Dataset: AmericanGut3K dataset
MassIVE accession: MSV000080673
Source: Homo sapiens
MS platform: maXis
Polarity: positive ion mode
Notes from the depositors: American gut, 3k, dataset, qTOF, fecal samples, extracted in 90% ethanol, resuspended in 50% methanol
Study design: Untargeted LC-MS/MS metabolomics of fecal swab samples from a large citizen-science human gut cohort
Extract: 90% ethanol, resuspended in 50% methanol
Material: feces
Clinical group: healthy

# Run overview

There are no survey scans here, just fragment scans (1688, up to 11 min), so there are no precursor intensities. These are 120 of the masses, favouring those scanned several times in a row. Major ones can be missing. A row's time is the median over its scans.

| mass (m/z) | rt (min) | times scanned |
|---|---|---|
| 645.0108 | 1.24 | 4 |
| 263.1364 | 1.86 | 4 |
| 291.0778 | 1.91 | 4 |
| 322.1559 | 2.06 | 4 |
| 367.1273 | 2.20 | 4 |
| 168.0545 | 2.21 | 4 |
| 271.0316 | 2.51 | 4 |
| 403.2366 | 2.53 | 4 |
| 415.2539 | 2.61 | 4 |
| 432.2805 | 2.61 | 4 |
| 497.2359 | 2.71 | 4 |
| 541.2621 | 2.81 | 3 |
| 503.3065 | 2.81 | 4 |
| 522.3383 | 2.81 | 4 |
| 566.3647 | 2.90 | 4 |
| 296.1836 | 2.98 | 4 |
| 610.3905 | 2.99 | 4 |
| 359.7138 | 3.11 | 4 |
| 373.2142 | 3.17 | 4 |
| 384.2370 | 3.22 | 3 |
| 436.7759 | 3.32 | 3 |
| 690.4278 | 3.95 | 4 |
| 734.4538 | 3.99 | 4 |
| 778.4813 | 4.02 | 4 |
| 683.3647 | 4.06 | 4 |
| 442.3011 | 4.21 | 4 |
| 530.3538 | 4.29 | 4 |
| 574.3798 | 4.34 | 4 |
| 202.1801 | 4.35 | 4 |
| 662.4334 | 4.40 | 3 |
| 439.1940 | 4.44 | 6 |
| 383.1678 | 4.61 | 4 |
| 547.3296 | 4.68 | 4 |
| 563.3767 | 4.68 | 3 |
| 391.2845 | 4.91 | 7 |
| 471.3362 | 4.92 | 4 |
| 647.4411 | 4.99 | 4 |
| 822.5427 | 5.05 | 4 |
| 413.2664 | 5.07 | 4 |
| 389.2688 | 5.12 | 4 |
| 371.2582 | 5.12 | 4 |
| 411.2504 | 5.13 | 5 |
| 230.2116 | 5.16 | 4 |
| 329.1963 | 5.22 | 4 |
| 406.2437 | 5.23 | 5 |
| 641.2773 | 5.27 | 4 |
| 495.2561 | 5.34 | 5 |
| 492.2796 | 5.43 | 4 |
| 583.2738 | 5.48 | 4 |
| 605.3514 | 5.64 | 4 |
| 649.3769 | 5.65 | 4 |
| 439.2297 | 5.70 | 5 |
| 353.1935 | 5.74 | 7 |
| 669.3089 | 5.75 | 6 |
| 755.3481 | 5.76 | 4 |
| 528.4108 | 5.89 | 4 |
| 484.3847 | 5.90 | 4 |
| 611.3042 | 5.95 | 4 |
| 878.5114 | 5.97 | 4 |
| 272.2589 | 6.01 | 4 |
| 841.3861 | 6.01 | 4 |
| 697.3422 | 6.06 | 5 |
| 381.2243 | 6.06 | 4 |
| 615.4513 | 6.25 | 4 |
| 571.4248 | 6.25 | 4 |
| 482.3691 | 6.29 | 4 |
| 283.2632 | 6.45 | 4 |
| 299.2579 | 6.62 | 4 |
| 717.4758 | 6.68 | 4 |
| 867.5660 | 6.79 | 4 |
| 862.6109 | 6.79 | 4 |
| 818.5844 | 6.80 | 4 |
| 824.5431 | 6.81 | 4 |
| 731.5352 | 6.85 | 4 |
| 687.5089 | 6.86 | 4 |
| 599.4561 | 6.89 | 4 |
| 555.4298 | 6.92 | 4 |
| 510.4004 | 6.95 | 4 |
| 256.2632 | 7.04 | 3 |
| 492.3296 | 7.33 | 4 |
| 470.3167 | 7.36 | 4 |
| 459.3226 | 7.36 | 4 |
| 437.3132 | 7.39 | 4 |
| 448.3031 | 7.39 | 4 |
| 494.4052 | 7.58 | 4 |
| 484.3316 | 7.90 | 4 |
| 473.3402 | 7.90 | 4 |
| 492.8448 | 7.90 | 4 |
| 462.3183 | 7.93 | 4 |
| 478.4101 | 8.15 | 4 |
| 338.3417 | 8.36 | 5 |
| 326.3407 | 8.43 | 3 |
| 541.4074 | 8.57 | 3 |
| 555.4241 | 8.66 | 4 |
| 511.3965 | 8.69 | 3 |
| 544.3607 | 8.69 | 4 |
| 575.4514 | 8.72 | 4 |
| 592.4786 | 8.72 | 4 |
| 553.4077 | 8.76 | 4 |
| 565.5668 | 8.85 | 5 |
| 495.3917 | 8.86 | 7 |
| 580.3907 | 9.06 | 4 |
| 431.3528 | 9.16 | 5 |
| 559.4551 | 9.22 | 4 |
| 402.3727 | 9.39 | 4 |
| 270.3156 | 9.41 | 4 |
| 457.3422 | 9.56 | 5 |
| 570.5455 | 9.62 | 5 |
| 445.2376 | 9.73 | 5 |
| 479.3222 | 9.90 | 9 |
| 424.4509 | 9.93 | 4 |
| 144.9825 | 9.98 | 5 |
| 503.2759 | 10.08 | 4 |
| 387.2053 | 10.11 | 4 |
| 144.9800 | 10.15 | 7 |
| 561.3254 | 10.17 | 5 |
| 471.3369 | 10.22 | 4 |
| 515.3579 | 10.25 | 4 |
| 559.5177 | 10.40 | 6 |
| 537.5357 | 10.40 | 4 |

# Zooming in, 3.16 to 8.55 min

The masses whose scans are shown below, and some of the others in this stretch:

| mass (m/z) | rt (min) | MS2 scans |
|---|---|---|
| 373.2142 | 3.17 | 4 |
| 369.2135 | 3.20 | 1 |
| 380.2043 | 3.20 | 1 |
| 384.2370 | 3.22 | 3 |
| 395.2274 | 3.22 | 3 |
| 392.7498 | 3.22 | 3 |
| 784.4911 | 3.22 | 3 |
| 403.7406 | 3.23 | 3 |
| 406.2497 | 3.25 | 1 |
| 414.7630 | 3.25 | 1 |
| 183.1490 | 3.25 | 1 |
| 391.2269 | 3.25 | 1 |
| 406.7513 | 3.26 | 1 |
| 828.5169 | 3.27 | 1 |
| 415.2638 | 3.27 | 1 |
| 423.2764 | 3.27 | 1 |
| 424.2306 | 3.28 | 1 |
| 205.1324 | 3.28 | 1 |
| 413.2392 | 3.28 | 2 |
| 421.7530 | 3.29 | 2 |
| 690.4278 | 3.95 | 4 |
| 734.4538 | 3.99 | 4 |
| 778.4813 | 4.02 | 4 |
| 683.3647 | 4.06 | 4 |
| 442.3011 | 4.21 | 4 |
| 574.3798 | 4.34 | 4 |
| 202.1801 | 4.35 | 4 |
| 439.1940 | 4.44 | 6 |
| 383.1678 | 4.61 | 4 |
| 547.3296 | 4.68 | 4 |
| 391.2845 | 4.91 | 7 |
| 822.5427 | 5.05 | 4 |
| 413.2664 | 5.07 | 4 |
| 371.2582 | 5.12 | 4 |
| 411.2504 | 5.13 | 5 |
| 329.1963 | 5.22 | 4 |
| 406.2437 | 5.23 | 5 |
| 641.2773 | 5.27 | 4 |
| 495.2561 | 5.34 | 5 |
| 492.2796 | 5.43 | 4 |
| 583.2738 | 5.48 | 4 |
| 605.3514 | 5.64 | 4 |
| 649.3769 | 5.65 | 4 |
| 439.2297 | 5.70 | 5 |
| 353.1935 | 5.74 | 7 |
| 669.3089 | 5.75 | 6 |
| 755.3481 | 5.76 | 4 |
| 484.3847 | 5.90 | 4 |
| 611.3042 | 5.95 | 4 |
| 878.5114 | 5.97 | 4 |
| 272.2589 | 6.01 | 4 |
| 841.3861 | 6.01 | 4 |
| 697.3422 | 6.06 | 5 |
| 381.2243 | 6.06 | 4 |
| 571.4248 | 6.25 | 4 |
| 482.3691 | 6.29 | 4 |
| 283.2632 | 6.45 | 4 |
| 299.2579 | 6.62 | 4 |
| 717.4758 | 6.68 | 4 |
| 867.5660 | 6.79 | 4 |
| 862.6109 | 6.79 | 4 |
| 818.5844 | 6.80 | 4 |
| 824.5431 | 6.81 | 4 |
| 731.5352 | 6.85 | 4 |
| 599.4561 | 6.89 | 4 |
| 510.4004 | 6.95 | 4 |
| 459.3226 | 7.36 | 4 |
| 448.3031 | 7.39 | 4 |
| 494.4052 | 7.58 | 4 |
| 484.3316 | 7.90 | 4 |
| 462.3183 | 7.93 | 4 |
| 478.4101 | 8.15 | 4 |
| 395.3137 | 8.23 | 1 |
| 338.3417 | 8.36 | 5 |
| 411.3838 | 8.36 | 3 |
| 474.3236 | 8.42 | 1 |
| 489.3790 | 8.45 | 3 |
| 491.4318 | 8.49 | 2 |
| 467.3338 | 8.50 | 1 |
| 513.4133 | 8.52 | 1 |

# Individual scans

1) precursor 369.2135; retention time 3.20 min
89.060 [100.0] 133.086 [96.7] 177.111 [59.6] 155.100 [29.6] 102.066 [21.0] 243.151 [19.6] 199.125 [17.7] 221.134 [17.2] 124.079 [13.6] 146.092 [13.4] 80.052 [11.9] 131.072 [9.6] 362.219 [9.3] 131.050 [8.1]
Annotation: Probably not a sample metabolite as such: magnesium adduct ion, MgC15H36NO5Cl+.

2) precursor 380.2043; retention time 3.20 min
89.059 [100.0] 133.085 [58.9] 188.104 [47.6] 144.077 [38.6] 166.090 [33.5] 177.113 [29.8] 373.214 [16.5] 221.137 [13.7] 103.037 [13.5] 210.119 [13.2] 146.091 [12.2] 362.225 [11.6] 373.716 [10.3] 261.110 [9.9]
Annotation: Best ion formula, uncertain: C20H30NO6+. This scan alone may not settle the call.
Peak assignments:
m/z 261.110 C15H17O4+
m/z 221.137 C10H21O5+
m/z 89.059 C4H9O2+

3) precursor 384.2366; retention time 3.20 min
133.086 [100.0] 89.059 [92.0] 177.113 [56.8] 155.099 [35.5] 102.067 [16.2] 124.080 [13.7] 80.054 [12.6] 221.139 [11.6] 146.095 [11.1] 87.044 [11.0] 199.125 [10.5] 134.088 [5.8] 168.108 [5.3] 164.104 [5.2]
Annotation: Best ion formula, uncertain: C20H34NO6+. This scan alone may not settle the call.
Peak assignments:
m/z 221.139 C10H21O5+
m/z 89.059 C4H9O2+
m/z 87.044 C4H7O2+

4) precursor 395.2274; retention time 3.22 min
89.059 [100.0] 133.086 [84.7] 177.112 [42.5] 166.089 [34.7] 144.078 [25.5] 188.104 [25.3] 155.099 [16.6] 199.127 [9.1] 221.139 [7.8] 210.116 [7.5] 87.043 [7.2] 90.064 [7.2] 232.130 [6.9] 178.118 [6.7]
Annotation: Best ion formula, uncertain: C18H35O9+. Another ion of the same compound would help confirm this.
Peak assignments:
m/z 221.139 C10H21O5+
m/z 89.059 C4H9O2+
m/z 87.043 C4H7O2+

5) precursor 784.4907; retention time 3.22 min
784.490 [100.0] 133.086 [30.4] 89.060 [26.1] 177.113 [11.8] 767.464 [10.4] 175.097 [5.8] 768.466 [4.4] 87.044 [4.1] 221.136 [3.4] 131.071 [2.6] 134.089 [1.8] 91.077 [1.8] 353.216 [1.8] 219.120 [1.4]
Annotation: Likely HO-PEG17-OH, OCCOCCOCCOCCOCCOCCOCCOCCOCCOCCOCCOCCOCCOCCOCCOCCOCCO (C34H70O18, [M+NH4]+). Class: Organooxygen compounds.
Structure candidates for C34H70O18 [M+NH4]+, most likely first:
HO-PEG17-OH, OCCOCCOCCOCCOCCOCCOCCOCCOCCOCCOCCOCCOCCOCCOCCOCCOCCO 79%
none of these 21%
Peak assignments:
m/z 784.490 precursor
m/z 767.464 C34H71O18+
m/z 353.216 C16H33O8+
m/z 221.136 C10H21O5+
m/z 175.097 C8H15O4+
m/z 131.071 C6H11O3+
m/z 89.060 C4H9O2+
m/z 87.044 C4H7O2+

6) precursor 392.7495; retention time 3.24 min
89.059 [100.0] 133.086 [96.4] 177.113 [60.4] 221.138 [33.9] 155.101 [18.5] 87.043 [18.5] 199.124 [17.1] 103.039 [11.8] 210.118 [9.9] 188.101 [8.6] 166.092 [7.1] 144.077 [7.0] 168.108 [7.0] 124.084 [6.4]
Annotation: By mass alone: 103.039 C4H7O3+, 89.059 C4H9O2+, 87.043 C4H7O2+.

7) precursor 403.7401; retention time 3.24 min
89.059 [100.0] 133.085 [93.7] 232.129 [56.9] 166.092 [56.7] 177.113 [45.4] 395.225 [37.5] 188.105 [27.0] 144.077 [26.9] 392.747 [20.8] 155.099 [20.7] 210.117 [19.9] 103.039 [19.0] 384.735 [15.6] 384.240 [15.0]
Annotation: By mass alone: 103.039 C4H7O3+, 89.059 C4H9O2+.

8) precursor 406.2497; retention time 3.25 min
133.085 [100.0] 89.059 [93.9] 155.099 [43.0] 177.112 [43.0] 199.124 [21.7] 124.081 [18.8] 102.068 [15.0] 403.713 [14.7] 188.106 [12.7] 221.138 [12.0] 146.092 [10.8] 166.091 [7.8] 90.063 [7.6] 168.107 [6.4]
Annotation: By mass alone: 146.092 C5H12N3O2+, 89.059 C4H9O2+.

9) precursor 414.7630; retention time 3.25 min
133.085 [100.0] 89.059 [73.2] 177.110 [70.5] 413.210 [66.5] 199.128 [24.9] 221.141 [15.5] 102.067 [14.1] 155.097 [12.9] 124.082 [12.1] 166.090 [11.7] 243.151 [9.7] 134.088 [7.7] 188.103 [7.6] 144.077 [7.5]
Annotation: By mass alone: 89.059 C4H9O2+.

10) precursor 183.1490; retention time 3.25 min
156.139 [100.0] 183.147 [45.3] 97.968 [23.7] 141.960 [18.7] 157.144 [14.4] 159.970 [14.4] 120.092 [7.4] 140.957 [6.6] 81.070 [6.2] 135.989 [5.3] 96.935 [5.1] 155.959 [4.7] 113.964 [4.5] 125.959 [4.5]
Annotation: The ion is C10H19N2O+. This scan alone may not settle the call.

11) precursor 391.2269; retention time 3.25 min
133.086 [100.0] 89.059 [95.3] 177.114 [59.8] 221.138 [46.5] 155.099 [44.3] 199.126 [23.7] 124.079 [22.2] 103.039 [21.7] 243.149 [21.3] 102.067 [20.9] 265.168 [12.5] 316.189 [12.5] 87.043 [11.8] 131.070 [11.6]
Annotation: Probably not a sample metabolite as such: magnesium adduct ion, MgC14H36N2O7Na+.

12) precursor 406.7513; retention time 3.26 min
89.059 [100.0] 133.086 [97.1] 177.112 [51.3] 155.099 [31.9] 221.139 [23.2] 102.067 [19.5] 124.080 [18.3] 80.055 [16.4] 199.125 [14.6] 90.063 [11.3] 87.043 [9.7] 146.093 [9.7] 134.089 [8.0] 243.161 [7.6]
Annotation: By mass alone: 89.059 C4H9O2+, 87.043 C4H7O2+.

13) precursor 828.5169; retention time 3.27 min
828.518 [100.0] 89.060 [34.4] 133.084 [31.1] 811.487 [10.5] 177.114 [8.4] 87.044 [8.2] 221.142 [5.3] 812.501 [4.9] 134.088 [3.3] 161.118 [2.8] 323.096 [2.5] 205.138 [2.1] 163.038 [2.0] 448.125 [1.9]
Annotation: Best ion formula, uncertain: C36H78NO19+.
Peak assignments:
m/z 828.518 precursor
m/z 811.487 C36H75O19+
m/z 323.096 C12H19O10+
m/z 221.142 C13H19NO2+•
m/z 163.038 C9H7O3+
m/z 89.060 C4H9O2+
m/z 87.044 C4H7O2+

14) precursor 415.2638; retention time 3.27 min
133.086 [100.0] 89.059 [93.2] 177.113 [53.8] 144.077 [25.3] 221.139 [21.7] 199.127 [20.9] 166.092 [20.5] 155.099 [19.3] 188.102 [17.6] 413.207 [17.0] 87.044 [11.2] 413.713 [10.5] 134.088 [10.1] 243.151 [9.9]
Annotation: By mass alone: 89.059 C4H9O2+, 87.044 C4H7O2+.

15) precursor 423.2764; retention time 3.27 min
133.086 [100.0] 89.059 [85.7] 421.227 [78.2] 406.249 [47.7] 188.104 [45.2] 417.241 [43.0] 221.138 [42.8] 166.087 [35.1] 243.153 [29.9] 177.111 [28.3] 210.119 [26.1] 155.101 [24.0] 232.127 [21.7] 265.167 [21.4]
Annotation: Losses from the precursor: NH3 to 406.249. By mass alone: 89.059 C4H9O2+.

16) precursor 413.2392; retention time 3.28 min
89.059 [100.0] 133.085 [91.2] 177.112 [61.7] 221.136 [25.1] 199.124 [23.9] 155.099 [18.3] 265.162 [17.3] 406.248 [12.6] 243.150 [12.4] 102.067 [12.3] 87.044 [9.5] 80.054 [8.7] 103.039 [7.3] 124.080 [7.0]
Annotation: Probably not a sample metabolite as such: magnesium adduct ion, MgC15H39N3O6S+.

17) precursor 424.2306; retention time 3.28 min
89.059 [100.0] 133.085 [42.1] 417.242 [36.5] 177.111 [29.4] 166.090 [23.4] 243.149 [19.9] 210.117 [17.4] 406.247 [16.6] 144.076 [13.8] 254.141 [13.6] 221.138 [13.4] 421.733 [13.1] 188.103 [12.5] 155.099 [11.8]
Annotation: Probably not a sample metabolite as such: magnesium adduct ion, MgC16H37N4O5Cl+.

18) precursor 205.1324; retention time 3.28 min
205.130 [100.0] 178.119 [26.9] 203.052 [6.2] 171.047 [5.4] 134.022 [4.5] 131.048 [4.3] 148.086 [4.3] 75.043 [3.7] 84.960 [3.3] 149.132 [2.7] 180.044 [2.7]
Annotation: Best ion formula, uncertain: C10H18N2NaO+. This scan alone may not settle the call.

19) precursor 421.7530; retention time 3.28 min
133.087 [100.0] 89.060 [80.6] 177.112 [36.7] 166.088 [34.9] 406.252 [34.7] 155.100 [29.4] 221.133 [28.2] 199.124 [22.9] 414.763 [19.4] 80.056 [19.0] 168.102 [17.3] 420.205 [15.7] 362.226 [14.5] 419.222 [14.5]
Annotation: By mass alone: 89.060 C4H9O2+.

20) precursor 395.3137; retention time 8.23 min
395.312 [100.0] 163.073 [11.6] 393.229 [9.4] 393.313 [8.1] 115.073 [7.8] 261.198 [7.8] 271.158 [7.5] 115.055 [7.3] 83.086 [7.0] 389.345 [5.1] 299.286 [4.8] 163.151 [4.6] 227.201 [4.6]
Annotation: Best ion formula, uncertain: C24H43O4+. This scan alone may not settle the call.

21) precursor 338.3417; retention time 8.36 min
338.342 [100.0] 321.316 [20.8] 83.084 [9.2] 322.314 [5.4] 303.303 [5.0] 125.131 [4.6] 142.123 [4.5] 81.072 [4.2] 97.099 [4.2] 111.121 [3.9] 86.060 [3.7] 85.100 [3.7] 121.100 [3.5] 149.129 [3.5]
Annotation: A weak lead: FA 22:1 amide, C22H43NO, [M+H]+. This scan alone may not settle the call.
Peak assignments:
m/z 338.342 precursor
m/z 321.316 C22H41O+
m/z 303.303 C22H39+
m/z 142.123 C8H16NO+
m/z 121.100 C9H13+
m/z 86.060 C4H8NO+
m/z 85.100 C6H13+

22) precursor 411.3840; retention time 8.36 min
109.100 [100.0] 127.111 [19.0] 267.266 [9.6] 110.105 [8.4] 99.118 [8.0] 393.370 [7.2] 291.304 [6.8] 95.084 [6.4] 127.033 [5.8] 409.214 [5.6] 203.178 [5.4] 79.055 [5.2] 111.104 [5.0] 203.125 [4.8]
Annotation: The ion is C26H51O3+. This scan alone may not settle the call.
Structure candidates for C26H50O3 [M+H]+, most likely first:
4-(oxolan-2-yl)butan-2-yl octadecanoate, CCCCCCCCCCCCCCCCCC(=O)OC(C)CCC1CCCO1 13%
6-(oxiran-2-yl)hexyl octadecanoate, CCCCCCCCCCCCCCCCCC(=O)OCCCCCCC1CO1 4%
none of these 83%
Peak assignments:
m/z 393.370 C26H49O2+
m/z 291.304 C21H39+
m/z 127.111 C8H15O+
m/z 109.100 C8H13+
m/z 99.118 C7H15+
m/z 79.055 C6H7+

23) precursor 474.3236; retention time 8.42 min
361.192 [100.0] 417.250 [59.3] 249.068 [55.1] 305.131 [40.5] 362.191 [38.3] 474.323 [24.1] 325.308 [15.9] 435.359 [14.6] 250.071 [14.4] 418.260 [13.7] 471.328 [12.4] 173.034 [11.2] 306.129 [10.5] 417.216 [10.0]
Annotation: Best ion formula, uncertain: C28H44NO5+. This scan alone may not settle the call.

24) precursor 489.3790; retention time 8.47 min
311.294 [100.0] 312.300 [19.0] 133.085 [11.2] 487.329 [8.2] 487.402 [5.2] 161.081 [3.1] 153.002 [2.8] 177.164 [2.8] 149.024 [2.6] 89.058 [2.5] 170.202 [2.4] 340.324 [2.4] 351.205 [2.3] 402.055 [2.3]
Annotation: Tentatively CCCCCCCCCCCCCCCCCC(=O)OCCOCCOCCOCCC(=O)O or a related isomer (C27H52O7, [M+H]+).
Peak assignments:
m/z 311.294 C20H39O2+

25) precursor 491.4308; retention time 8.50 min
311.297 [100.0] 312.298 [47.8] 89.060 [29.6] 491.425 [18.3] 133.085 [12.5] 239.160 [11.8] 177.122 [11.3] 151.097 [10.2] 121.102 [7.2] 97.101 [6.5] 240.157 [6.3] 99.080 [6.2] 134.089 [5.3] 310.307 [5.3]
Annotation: The ion is C28H59O6+. This scan alone may not settle the call. Much of the strong signal is not assigned to this ion.

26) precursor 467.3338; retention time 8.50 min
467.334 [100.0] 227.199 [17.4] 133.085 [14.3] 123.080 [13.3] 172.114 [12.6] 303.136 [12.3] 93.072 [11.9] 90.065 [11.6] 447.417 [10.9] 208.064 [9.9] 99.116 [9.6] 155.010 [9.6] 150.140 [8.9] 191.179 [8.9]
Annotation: Best ion formula, uncertain: C27H47O6+. This scan alone may not settle the call.

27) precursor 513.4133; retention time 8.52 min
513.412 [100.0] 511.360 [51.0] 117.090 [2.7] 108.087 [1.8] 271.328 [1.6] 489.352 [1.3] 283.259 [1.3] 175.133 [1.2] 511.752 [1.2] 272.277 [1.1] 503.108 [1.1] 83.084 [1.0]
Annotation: Best ion formula, uncertain: C28H58NaO6+. Another ion of the same compound would help confirm this.

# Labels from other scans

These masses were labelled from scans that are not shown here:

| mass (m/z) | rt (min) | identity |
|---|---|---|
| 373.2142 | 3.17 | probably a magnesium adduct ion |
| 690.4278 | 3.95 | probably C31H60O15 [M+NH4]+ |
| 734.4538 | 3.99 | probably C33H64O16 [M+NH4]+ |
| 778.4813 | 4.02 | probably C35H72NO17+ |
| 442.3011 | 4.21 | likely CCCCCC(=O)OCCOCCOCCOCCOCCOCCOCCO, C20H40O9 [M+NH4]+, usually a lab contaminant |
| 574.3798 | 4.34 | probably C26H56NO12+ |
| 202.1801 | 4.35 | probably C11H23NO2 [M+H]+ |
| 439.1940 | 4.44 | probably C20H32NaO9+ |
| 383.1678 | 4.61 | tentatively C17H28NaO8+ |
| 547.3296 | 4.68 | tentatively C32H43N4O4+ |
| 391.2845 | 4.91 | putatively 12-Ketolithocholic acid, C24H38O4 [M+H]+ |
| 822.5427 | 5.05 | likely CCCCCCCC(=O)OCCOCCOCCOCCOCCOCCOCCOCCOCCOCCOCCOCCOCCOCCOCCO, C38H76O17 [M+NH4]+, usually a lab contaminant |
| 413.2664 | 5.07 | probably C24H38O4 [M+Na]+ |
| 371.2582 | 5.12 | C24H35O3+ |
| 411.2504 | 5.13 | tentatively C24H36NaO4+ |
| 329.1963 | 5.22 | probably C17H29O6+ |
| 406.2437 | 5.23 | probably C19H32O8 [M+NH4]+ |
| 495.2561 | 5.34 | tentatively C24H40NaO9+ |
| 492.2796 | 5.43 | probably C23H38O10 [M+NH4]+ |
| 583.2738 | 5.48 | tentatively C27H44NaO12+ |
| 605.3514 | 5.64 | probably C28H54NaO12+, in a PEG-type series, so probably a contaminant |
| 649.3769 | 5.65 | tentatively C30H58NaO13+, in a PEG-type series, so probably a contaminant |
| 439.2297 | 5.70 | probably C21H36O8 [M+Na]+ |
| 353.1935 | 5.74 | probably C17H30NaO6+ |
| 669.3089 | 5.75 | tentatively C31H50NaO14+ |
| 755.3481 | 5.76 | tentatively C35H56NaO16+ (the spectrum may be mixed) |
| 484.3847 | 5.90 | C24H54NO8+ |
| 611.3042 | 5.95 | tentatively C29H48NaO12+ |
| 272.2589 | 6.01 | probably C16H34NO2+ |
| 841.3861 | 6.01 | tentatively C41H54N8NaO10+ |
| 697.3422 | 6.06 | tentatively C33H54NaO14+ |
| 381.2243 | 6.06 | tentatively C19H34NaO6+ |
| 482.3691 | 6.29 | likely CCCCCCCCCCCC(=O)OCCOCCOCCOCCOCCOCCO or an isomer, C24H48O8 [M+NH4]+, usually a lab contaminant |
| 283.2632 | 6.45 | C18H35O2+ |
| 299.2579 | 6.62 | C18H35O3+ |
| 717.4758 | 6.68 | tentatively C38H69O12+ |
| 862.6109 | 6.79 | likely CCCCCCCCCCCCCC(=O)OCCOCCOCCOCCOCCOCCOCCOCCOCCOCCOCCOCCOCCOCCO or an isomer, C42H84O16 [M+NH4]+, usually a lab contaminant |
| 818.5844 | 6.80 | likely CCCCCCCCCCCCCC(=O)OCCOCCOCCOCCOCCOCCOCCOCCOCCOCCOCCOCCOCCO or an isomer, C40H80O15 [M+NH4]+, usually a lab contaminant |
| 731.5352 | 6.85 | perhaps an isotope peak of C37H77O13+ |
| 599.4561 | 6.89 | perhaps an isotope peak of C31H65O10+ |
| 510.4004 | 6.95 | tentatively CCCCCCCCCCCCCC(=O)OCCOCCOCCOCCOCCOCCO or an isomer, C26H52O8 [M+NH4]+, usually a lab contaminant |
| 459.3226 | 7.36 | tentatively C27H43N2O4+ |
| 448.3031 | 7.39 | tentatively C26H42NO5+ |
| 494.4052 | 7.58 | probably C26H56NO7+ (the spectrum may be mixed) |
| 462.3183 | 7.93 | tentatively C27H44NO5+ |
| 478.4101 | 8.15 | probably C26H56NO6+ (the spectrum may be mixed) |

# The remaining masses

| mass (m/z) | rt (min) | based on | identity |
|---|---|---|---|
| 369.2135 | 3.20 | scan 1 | probably a magnesium adduct ion, in a PEG-type series, so probably a contaminant |
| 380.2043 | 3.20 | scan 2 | tentatively C20H30NO6+ |
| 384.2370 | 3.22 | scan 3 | tentatively C20H34NO6+ |
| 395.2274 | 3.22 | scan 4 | tentatively C18H35O9+ |
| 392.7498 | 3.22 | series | likely an ethoxylated polymer, one of a series with steps of C2H4O |
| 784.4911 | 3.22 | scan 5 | likely HO-PEG17-OH, C34H70O18 [M+NH4]+, usually a lab contaminant |
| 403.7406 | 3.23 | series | likely an ethoxylated polymer, one of a series with steps of C2H4O |
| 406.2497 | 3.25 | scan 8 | unknown |
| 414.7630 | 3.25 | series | likely an ethoxylated polymer, one of a series with steps of C2H4O |
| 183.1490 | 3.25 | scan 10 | probably C10H19N2O+ |
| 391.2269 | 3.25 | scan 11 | probably a magnesium adduct ion, in a PEG-type series, so probably a contaminant |
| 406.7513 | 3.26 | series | likely an ethoxylated polymer, one of a series with steps of C2H4O |
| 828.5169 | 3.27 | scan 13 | tentatively C36H78NO19+ |
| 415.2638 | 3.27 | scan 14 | unknown |
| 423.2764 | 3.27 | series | likely an ethoxylated polymer, one of a series with steps of C2H4O |
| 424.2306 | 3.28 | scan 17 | probably a magnesium adduct ion |
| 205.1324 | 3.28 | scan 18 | tentatively C10H18N2NaO+ |
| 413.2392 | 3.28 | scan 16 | probably a magnesium adduct ion, in a PEG-type series, so probably a contaminant |
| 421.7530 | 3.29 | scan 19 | unknown |
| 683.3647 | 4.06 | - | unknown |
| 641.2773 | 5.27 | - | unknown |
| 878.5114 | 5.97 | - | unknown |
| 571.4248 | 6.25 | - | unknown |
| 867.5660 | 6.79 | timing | probably [M+Na]+ of the molecule that gives 862.6109 (C42H84O16), usually a lab contaminant |
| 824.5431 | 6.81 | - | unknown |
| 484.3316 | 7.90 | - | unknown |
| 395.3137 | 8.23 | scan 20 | tentatively C24H43O4+ |
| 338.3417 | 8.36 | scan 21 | tentatively FA 22:1 amide, C22H43NO [M+H]+, usually a lab contaminant |
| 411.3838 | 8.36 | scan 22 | probably C26H51O3+ |
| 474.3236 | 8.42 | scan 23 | tentatively C28H44NO5+ |
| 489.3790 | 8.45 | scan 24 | tentatively CCCCCCCCCCCCCCCCCC(=O)OCCOCCOCCOCCC(=O)O or an isomer, C27H52O7 [M+H]+, usually a lab contaminant |
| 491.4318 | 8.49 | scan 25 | probably C28H59O6+ (the spectrum may be mixed) |
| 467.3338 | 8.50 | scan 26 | tentatively C27H47O6+ |
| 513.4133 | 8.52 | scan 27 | tentatively C28H58NaO6+ |

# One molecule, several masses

- At 6.79 min, 2 masses probably come from one molecule, likely CCCCCCCCCCCCCC(=O)OCCOCCOCCOCCOCCOCCOCCOCCOCCOCCOCCOCCOCCOCCO or an isomer (C42H84O16), usually a lab contaminant: 862.6109 [M+NH4]+ and 867.5660 [M+Na]+.